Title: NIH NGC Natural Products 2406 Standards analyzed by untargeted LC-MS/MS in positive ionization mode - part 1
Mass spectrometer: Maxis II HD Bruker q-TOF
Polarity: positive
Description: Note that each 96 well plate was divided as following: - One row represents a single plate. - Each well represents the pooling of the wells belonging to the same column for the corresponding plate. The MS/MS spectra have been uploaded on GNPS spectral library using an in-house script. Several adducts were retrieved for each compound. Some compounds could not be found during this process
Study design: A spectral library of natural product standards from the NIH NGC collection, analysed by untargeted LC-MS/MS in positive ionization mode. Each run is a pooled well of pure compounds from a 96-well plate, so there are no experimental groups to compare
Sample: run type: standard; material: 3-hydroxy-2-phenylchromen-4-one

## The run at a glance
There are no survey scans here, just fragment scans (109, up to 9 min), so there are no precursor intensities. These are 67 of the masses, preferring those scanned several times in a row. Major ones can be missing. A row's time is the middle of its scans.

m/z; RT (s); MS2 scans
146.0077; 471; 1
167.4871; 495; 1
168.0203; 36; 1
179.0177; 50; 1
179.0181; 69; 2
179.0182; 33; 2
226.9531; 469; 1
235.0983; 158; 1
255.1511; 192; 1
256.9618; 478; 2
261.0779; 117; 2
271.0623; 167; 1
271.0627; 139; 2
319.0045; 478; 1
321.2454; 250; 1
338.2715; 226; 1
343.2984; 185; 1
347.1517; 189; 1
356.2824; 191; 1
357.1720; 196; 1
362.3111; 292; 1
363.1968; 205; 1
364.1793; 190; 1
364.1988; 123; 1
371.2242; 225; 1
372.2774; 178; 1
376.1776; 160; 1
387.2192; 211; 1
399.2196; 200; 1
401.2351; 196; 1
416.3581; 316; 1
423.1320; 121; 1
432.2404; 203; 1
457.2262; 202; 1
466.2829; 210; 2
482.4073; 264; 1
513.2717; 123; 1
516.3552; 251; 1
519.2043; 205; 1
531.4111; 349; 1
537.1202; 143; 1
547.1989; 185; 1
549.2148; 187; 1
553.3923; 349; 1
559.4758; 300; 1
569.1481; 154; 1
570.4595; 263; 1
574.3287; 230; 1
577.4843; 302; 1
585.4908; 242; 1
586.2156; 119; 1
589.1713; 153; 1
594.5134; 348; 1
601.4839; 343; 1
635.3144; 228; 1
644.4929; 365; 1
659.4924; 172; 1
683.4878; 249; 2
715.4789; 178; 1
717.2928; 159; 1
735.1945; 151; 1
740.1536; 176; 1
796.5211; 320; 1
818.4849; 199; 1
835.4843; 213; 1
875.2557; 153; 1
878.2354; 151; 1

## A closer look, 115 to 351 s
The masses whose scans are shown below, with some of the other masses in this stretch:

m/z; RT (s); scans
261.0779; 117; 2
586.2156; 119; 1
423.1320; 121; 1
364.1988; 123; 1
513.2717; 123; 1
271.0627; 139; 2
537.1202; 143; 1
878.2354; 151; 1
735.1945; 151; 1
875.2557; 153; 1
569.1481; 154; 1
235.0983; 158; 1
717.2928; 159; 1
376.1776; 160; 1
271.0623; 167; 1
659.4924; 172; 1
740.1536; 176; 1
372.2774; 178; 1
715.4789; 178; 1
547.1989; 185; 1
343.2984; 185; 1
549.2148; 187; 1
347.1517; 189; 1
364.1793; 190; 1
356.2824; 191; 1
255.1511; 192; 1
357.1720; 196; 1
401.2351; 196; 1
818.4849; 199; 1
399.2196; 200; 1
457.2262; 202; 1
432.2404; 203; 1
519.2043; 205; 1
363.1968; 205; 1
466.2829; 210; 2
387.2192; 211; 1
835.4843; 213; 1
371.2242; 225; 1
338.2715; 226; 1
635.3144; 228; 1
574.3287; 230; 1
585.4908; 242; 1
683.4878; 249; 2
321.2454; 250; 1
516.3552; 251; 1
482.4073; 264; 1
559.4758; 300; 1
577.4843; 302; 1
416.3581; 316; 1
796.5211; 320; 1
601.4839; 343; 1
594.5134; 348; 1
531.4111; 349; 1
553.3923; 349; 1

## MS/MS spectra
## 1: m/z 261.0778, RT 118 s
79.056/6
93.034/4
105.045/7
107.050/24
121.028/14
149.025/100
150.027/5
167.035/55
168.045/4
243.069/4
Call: Likely formula C14H12O5 ([M+H]+, ion C14H13O5+). Estimated probability 0.85. Likely class: Benzene and substituted derivatives.
Peak formulas, by exact mass:
- 79.056 C6H7+
- 93.034 C6H5O+
- 107.050 C7H7O+
- 121.028 C7H5O2+
- 149.025 C8H5O3+
- 167.035 C8H7O4+

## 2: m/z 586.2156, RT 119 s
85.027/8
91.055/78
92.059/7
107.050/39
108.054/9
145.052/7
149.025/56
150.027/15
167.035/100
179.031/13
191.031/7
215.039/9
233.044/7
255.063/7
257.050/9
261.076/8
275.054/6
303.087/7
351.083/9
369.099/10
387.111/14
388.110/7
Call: Best ion formula, uncertain: C26H36NO14+. Estimated probability 0.73.
Peak formulas, by exact mass:
- 85.027 C4H5O2+
- 91.055 C7H7+
- 107.050 C7H7O+
- 149.025 C8H5O3+
- 167.035 C8H7O4+
- 215.039 C5H11O9+
- 233.044 C12H9O5+
- 255.063 C15H11O4+
- 257.050 C7H13O10+
- 261.076 C14H13O5+
- 275.054 C14H11O6+
- 303.087 C16H15O6+
- 369.099 C13H21O12+
- 387.111 C13H23O13+
- 388.110 C12H22NO13+

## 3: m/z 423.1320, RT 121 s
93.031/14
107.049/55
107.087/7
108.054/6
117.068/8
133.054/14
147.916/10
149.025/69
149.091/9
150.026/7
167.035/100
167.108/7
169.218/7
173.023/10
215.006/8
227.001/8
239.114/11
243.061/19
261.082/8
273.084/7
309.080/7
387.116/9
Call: Best ion formula, uncertain: C20H23O10+. A better scan would help confirm this. Estimated probability 0.59.
Peak formulas, by exact mass:
- 107.049 C7H7O+
- 107.087 C8H11+
- 117.068 C9H9+
- 149.025 C8H5O3+
- 167.035 C8H7O4+
- 167.108 C10H15O2+
- 273.084 C8H17O10+
- 309.080 C11H17O10+
Structure candidates for C20H22O10 [M+H]+, most likely first:
- COc1cc(O)c(C(=O)c2ccc(O)cc2)c(O)c1C1OC(CO)C(O)C(O)C1O (25%)
- O=C(c1ccc(O)cc1)c1c(O)cc(CO)c(C2OC(CO)C(O)C(O)C2O)c1O (5%)
- none of these (70%)

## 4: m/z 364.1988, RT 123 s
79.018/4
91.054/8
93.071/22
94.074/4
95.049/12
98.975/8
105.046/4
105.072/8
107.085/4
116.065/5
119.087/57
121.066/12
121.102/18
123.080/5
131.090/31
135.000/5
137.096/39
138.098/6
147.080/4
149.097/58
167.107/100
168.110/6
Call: Likely formula C16H26O8 ([M+NH4]+, ion C16H30NO8+). Estimated probability 0.80.
Peak formulas, by exact mass:
- 91.054 C7H7+
- 93.071 C7H9+
- 95.049 C6H7O+
- 105.072 C8H9+
- 107.085 C8H11+
- 119.087 C9H11+
- 121.066 C8H9O+
- 121.102 C9H13+
- 123.080 C8H11O+
- 137.096 C9H13O+
- 147.080 C10H11O+
- 149.097 C10H13O+
- 167.107 C10H15O2+

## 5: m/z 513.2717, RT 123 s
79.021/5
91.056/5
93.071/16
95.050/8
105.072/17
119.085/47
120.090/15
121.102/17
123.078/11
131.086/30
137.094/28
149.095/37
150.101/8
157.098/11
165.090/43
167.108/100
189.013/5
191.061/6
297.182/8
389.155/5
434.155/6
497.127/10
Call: Best ion formula, uncertain: C26H41O10+. Estimated probability 0.55.
Peak formulas, by exact mass:
- 93.071 C7H9+
- 95.050 C6H7O+
- 105.072 C8H9+
- 119.085 C9H11+
- 121.102 C9H13+
- 131.086 C10H11+
- 137.094 C9H13O+
- 149.095 C10H13O+
- 165.090 C10H13O2+
- 167.108 C10H15O2+

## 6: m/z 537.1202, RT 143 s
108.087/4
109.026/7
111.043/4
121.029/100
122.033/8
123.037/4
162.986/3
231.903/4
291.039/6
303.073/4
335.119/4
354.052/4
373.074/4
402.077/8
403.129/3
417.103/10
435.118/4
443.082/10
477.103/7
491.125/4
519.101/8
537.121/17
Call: Likely formula C24H24O14 ([M+H]+, ion C24H25O14+). A better scan would help confirm this. Estimated probability 0.70.
Peak formulas, by exact mass:
- 111.043 C6H7O2+
- 121.029 C7H5O2+
- 417.103 C17H21O12+
- 443.082 C18H19O13+
- 477.103 C22H21O12+
- 537.121 C24H25O14+ precursor
Structure candidates for C24H24O14 [M+H]+, most likely first:
- COc1cc(O)c2c(=O)c(OC3OC(C)C(O)C(O)C3O)c(-c3cc(O)c(O)c(O)c3)oc2c1OC(C)=O (31%)
- none of these (69%)

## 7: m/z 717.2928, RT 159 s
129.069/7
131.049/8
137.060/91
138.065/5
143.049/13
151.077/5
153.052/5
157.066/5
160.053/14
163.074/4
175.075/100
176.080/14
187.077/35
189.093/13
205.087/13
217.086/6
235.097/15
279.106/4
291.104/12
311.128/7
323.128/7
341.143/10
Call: Ion formula C40H45O12+; adduct and structure open. Estimated probability 0.99.
Peak formulas, by exact mass:
- 129.069 C10H9+
- 131.049 C9H7O+
- 137.060 C8H9O2+
- 143.049 C10H7O+
- 151.077 C9H11O2+
- 157.066 C11H9O+
- 163.074 C10H11O2+
- 175.075 C11H11O2+
- 187.077 C12H11O2+
- 189.093 C12H13O2+
- 205.087 C12H13O3+
- 217.086 C13H13O3+
- 235.097 C13H15O4+
- 279.106 C11H19O8+
- 291.104 C19H15O3+
- 311.128 C19H19O4+
- 323.128 C20H19O4+
- 341.143 C13H25O10+

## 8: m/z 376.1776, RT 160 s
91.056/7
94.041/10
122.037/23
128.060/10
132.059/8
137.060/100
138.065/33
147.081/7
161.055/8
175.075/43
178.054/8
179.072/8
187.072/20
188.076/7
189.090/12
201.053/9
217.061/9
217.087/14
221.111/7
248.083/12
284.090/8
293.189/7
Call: Ion formula C20H26NO6+; adduct and structure open. Estimated probability 1.00.
Peak formulas, by exact mass:
- 91.056 C7H7+
- 137.060 C8H9O2+
- 147.081 C10H11O+
- 175.075 C11H11O2+
- 179.072 C10H11O3+
- 189.090 C12H13O2+
- 201.053 C12H9O3+
- 217.087 C13H13O3+

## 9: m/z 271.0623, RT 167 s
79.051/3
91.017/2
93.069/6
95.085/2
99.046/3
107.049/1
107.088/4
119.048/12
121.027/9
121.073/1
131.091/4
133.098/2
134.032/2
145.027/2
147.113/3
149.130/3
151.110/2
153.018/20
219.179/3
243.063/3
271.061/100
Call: Ion formula C15H11O5+; adduct and structure open. Estimated probability 0.92.
Peak formulas, by exact mass:
- 107.049 C7H7O+
- 119.048 C8H7O+
- 121.027 C7H5O2+
- 145.027 C9H5O2+
- 153.018 C7H5O4+
- 243.063 C14H11O4+
- 271.061 C15H11O5+ precursor

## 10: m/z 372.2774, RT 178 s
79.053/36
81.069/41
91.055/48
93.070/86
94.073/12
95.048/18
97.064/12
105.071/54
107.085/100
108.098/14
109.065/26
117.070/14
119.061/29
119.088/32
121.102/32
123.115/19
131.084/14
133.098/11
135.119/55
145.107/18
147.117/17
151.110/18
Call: Best ion formula, uncertain: C20H38NO5+. Estimated probability 0.88.
Peak formulas, by exact mass:
- 79.053 C6H7+
- 81.069 C6H9+
- 91.055 C7H7+
- 93.070 C7H9+
- 95.048 C6H7O+
- 97.064 C6H9O+
- 105.071 C8H9+
- 107.085 C8H11+
- 109.065 C7H9O+
- 117.070 C9H9+
- 121.102 C9H13+
- 131.084 C10H11+
- 135.119 C10H15+
- 147.117 C11H15+

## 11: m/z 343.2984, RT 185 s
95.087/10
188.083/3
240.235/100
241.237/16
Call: Ion formula C19H39N2O3+; adduct and structure open. Estimated probability 1.00.
Peak formulas, by exact mass:
- 95.087 C7H11+
- 240.235 C15H30NO+

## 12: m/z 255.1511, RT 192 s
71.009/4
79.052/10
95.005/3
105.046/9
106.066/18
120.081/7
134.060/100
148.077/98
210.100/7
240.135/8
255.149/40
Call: Likely formula C16H18N2O ([M+H]+, ion C16H19N2O+). Estimated probability 0.80.
Peak formulas, by exact mass:
- 105.046 C6H5N2+
- 106.066 C7H8N+
- 120.081 C8H10N+
- 134.060 C8H8NO+
- 148.077 C9H10NO+
- 255.149 C16H19N2O+ precursor
Structure candidates for C16H18N2O [M+H]+, most likely first:
- N,N-dimethyl-4-[4-(methylamino)benzoyl]aniline, CNc1ccc(C(=O)c2ccc(N(C)C)cc2)cc1 (32%)
- 3-amino-N-(2,4-dimethylphenyl)-4-methylbenzamide, Cc1ccc(NC(=O)c2ccc(C)c(N)c2)c(C)c1 (9%)
- 1,3-dimethyl-1-(4-methylphenyl)-3-phenylurea, Cc1ccc(N(C)C(=O)N(C)c2ccccc2)cc1 (3%)
- none of these (56%)

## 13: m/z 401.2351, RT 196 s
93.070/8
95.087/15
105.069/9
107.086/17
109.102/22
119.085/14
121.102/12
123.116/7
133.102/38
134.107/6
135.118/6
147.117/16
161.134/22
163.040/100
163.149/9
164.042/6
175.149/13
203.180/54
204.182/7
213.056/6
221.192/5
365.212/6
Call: Likely CC1(O)CCC2C(C)(C)C(O)CCC2(C)C1COc1ccc2ccc(=O)oc2c1 or a close isomer (C24H32O5, [M+H]+). Estimated probability 0.74. Likely class: Coumarins and derivatives.
Peak formulas, by exact mass:
- 93.070 C7H9+
- 95.087 C7H11+
- 105.069 C8H9+
- 107.086 C8H11+
- 109.102 C8H13+
- 119.085 C9H11+
- 121.102 C9H13+
- 123.116 C9H15+
- 133.102 C10H13+
- 135.118 C10H15+
- 147.117 C11H15+
- 161.134 C12H17+
- 163.040 C9H7O3+
- 163.149 C12H19+
- 175.149 C13H19+
- 203.180 C15H23+
- 213.056 C13H9O3+
- 221.192 C15H25O+
- 365.212 C24H29O3+

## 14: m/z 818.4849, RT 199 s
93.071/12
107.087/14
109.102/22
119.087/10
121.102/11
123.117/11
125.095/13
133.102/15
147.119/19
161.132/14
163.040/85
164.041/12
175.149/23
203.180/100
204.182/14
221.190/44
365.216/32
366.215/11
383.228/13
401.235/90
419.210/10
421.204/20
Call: Elutes with scan 13, and together they fit one molecule, C24H32O5, as [M+H]+ there and [2M+NH4]+ here. [2M+NH4]+ of C24H32O5; a weak lead is CC1(O)CCC2C(C)(C)C(O)CCC2(C)C1COc1ccc2ccc(=O)oc2c1 or something close to it. Another ion of the same compound would help confirm this. Estimated probability 0.69.
Peak formulas, by exact mass:
- 93.071 C7H9+
- 107.087 C8H11+
- 109.102 C8H13+
- 119.087 C9H11+
- 121.102 C9H13+
- 123.117 C9H15+
- 125.095 C8H13O+
- 133.102 C10H13+
- 161.132 C12H17+
- 163.040 C9H7O3+
- 175.149 C13H19+
- 203.180 C15H23+
- 221.190 C15H25O+
- 365.216 C17H33O8+
- 366.215 C16H32NO8+
- 383.228 C17H35O9+

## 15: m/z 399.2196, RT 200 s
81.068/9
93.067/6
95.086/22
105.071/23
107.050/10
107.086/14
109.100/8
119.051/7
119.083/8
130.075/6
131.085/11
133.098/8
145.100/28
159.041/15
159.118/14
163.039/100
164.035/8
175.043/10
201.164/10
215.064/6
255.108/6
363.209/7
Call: Likely formula C24H30O5 ([M+H]+, ion C24H31O5+). Estimated probability 0.82.
Peak formulas, by exact mass:
- 95.086 C7H11+
- 105.071 C8H9+
- 107.050 C7H7O+
- 107.086 C8H11+
- 109.100 C8H13+
- 119.051 C8H7O+
- 131.085 C10H11+
- 145.100 C11H13+
- 159.118 C12H15+
- 163.039 C9H7O3+
- 201.164 C15H21+
Structure candidates for C24H30O5 [M+H]+, most likely first:
- CC(=CCOc1ccc2ccc(=O)oc2c1)CCC=C(C)CCC(=O)C(C)(C)O (23%)
- CC(=CCCC(C)(O)C=CCC(C)=CCOc1ccc2ccc(=O)oc2c1)CO (7%)
- Gumosin, CC1(O)C=CC2C(C)(C)C(O)CCC2(C)C1COc1ccc2ccc(=O)oc2c1 (7%)
- Assafoetidnol A, C=C1CC(O)C2C(C)(C)C(O)CCC2(C)C1COc1ccc2ccc(=O)oc2c1 (6%)
- none of these (57%)

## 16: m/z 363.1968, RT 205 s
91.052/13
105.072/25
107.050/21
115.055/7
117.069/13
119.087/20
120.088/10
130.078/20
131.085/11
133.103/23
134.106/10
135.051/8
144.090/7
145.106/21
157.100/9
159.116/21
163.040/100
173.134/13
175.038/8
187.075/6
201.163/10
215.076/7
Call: Ion formula C24H27O3+; adduct and structure open. Estimated probability 0.99.
Peak formulas, by exact mass:
- 107.050 C7H7O+
- 115.055 C9H7+
- 117.069 C9H9+
- 119.087 C9H11+
- 131.085 C10H11+
- 133.103 C10H13+
- 157.100 C12H13+
- 159.116 C12H15+
- 163.040 C9H7O3+
- 173.134 C13H17+
- 175.038 C10H7O3+
- 187.075 C12H11O2+
- 201.163 C15H21+

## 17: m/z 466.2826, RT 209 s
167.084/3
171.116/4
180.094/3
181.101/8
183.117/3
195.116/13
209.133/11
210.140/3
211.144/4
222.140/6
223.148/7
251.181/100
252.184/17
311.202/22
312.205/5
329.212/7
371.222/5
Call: Likely formula C25H36O7 ([M+NH4]+, ion C25H40NO7+). Estimated probability 0.96.
Peak formulas, by exact mass:
- 171.116 C13H15+
- 181.101 C14H13+
- 195.116 C15H15+
- 209.133 C16H17+
- 223.148 C17H19+
- 251.181 C19H23+
- 329.212 C21H29O3+
- 371.222 C23H31O4+

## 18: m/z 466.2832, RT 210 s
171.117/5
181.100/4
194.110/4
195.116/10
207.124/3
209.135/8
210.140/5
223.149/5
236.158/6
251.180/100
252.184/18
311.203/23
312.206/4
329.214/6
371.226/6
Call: Likely formula C25H36O7 ([M+NH4]+, ion C25H40NO7+). Estimated probability 0.96.
Peak formulas, by exact mass:
- 171.117 C13H15+
- 195.116 C15H15+
- 209.135 C16H17+
- 223.149 C17H19+
- 251.180 C19H23+
- 371.226 C23H31O4+

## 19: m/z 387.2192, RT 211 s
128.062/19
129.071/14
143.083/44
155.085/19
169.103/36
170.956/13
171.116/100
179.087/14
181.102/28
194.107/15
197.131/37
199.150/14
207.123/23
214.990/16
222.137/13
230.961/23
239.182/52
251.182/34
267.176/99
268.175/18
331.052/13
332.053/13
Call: Best ion formula, uncertain: C23H31O5+. Estimated probability 0.53.
Peak formulas, by exact mass:
- 129.071 C10H9+
- 155.085 C12H11+
- 169.103 C13H13+
- 171.116 C13H15+
- 179.087 C14H11+
- 181.102 C14H13+
- 197.131 C15H17+
- 199.150 C15H19+
- 207.123 C9H19O5+
- 239.182 C18H23+
- 267.176 C19H23O+

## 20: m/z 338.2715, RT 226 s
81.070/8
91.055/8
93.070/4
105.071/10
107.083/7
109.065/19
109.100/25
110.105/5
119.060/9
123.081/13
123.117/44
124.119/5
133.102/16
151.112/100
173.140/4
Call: Best ion formula, uncertain: C20H36NO3+. Estimated probability 0.80.
Peak formulas, by exact mass:
- 81.070 C6H9+
- 91.055 C7H7+
- 93.070 C7H9+
- 105.071 C8H9+
- 109.065 C7H9O+
- 109.100 C8H13+
- 123.081 C8H11O+
- 123.117 C9H15+
- 133.102 C10H13+
- 151.112 C10H15O+

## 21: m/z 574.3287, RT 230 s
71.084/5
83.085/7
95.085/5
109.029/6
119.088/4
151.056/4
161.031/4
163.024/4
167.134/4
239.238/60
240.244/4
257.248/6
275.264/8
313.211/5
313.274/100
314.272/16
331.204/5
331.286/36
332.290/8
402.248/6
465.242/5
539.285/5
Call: Likely formula C25H48O11S ([M+NH4]+, ion C25H52NO11S+). Estimated probability 0.90.
Peak formulas, by exact mass:
- 71.084 C5H11+
- 83.085 C6H11+
- 95.085 C7H11+
- 109.029 C6H5O2+
- 119.088 C6H15S+
- 151.056 C9H11S+
- 239.238 C16H31O+
- 257.248 C16H33O2+
- 313.274 C19H37O3+
- 314.272 C18H36NO3+
- 331.286 C19H39O4+
- 539.285 C25H47O10S+

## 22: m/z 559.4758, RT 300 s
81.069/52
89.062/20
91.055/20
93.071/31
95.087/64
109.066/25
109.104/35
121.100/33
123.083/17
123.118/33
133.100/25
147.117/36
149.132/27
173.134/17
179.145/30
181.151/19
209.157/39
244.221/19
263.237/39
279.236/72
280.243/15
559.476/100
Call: Best ion formula, uncertain: C36H63O4+. Another ion of the same compound would help confirm this. Estimated probability 0.53.
Peak formulas, by exact mass:
- 81.069 C6H9+
- 91.055 C7H7+
- 93.071 C7H9+
- 95.087 C7H11+
- 109.066 C7H9O+
- 121.100 C9H13+
- 123.118 C9H15+
- 133.100 C10H13+
- 147.117 C11H15+
- 149.132 C11H17+
- 173.134 C13H17+
- 263.237 C18H31O+
- 559.476 C36H63O4+ precursor

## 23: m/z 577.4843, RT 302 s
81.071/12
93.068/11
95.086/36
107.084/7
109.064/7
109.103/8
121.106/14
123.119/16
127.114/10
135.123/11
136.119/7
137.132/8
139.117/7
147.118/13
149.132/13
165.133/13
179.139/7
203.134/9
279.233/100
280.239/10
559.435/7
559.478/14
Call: Best ion formula, uncertain: C36H65O5+.
Peak formulas, by exact mass:
- 81.071 C6H9+
- 93.068 C7H9+
- 95.086 C7H11+
- 107.084 C8H11+
- 109.064 C7H9O+
- 109.103 C8H13+
- 137.132 C10H17+
- 147.118 C11H15+
- 149.132 C11H17+
- 279.233 C18H31O2+
- 559.478 C36H63O4+

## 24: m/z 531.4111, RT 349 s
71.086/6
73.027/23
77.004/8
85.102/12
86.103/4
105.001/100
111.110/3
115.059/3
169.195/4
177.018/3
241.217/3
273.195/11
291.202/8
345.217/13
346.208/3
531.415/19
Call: Likely formula C30H58O5S ([M+H]+, ion C30H59O5S+). Estimated probability 0.94. Likely class: Carboxylic acids and derivatives.
Peak formulas, by exact mass:
- 71.086 C5H11+
- 73.027 C3H5O2+
- 85.102 C6H13+
- 105.001 C3H5O2S+
- 169.195 C12H25+
- 291.202 C15H31O3S+

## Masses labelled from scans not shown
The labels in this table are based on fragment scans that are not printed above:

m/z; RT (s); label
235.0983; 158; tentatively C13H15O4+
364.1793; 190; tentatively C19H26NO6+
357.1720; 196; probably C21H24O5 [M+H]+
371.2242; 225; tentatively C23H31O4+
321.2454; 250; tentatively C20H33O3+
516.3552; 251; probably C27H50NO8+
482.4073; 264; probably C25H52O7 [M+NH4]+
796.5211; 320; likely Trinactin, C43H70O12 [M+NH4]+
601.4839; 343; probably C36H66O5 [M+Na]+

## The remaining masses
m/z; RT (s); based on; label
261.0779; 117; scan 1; probably C14H12O5 [M+H]+
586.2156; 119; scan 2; tentatively C26H36NO14+
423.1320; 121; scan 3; tentatively C20H23O10+
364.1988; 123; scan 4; probably C16H26O8 [M+NH4]+
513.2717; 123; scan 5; tentatively C26H41O10+
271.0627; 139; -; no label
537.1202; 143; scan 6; probably C24H24O14 [M+H]+
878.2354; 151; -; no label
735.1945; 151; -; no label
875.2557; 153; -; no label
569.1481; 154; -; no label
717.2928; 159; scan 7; C40H45O12+
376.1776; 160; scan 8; C20H26NO6+
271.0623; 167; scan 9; C15H11O5+
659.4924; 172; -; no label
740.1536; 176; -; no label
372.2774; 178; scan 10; tentatively C20H38NO5+
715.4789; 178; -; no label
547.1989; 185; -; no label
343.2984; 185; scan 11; C19H39N2O3+
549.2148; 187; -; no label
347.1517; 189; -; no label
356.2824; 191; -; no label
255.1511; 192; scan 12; probably C16H18N2O [M+H]+
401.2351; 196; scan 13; likely CC1(O)CCC2C(C)(C)C(O)CCC2(C)C1COc1ccc2ccc(=O)oc2c1 or an isomer, C24H32O5 [M+H]+
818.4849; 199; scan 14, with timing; probably [2M+NH4]+ of the molecule that gives 401.2351 (C24H32O5)
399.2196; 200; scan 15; probably C24H30O5 [M+H]+
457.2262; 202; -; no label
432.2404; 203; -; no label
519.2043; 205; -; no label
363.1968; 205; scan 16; C24H27O3+
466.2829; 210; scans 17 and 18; probably C25H36O7 [M+NH4]+
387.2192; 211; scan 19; tentatively C23H31O5+
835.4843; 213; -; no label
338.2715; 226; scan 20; tentatively C20H36NO3+
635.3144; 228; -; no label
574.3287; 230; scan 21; probably C25H48O11S [M+NH4]+
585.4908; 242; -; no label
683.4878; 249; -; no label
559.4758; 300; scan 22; tentatively C36H63O4+
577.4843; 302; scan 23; tentatively C36H65O5+
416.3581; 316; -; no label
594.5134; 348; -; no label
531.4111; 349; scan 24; probably C30H58O5S [M+H]+
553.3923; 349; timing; probably [M+Na]+ of the molecule that gives 531.4111 (C30H58O5S)

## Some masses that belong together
- At 196 s, 2 masses probably come from one molecule, likely CC1(O)CCC2C(C)(C)C(O)CCC2(C)C1COc1ccc2ccc(=O)oc2c1 or an isomer (C24H32O5): 401.2351 [M+H]+ and 818.4849 [2M+NH4]+.
- At 349 s, 2 masses probably come from one molecule, C30H58O5S: 531.4111 [M+H]+ and 553.3923 [M+Na]+.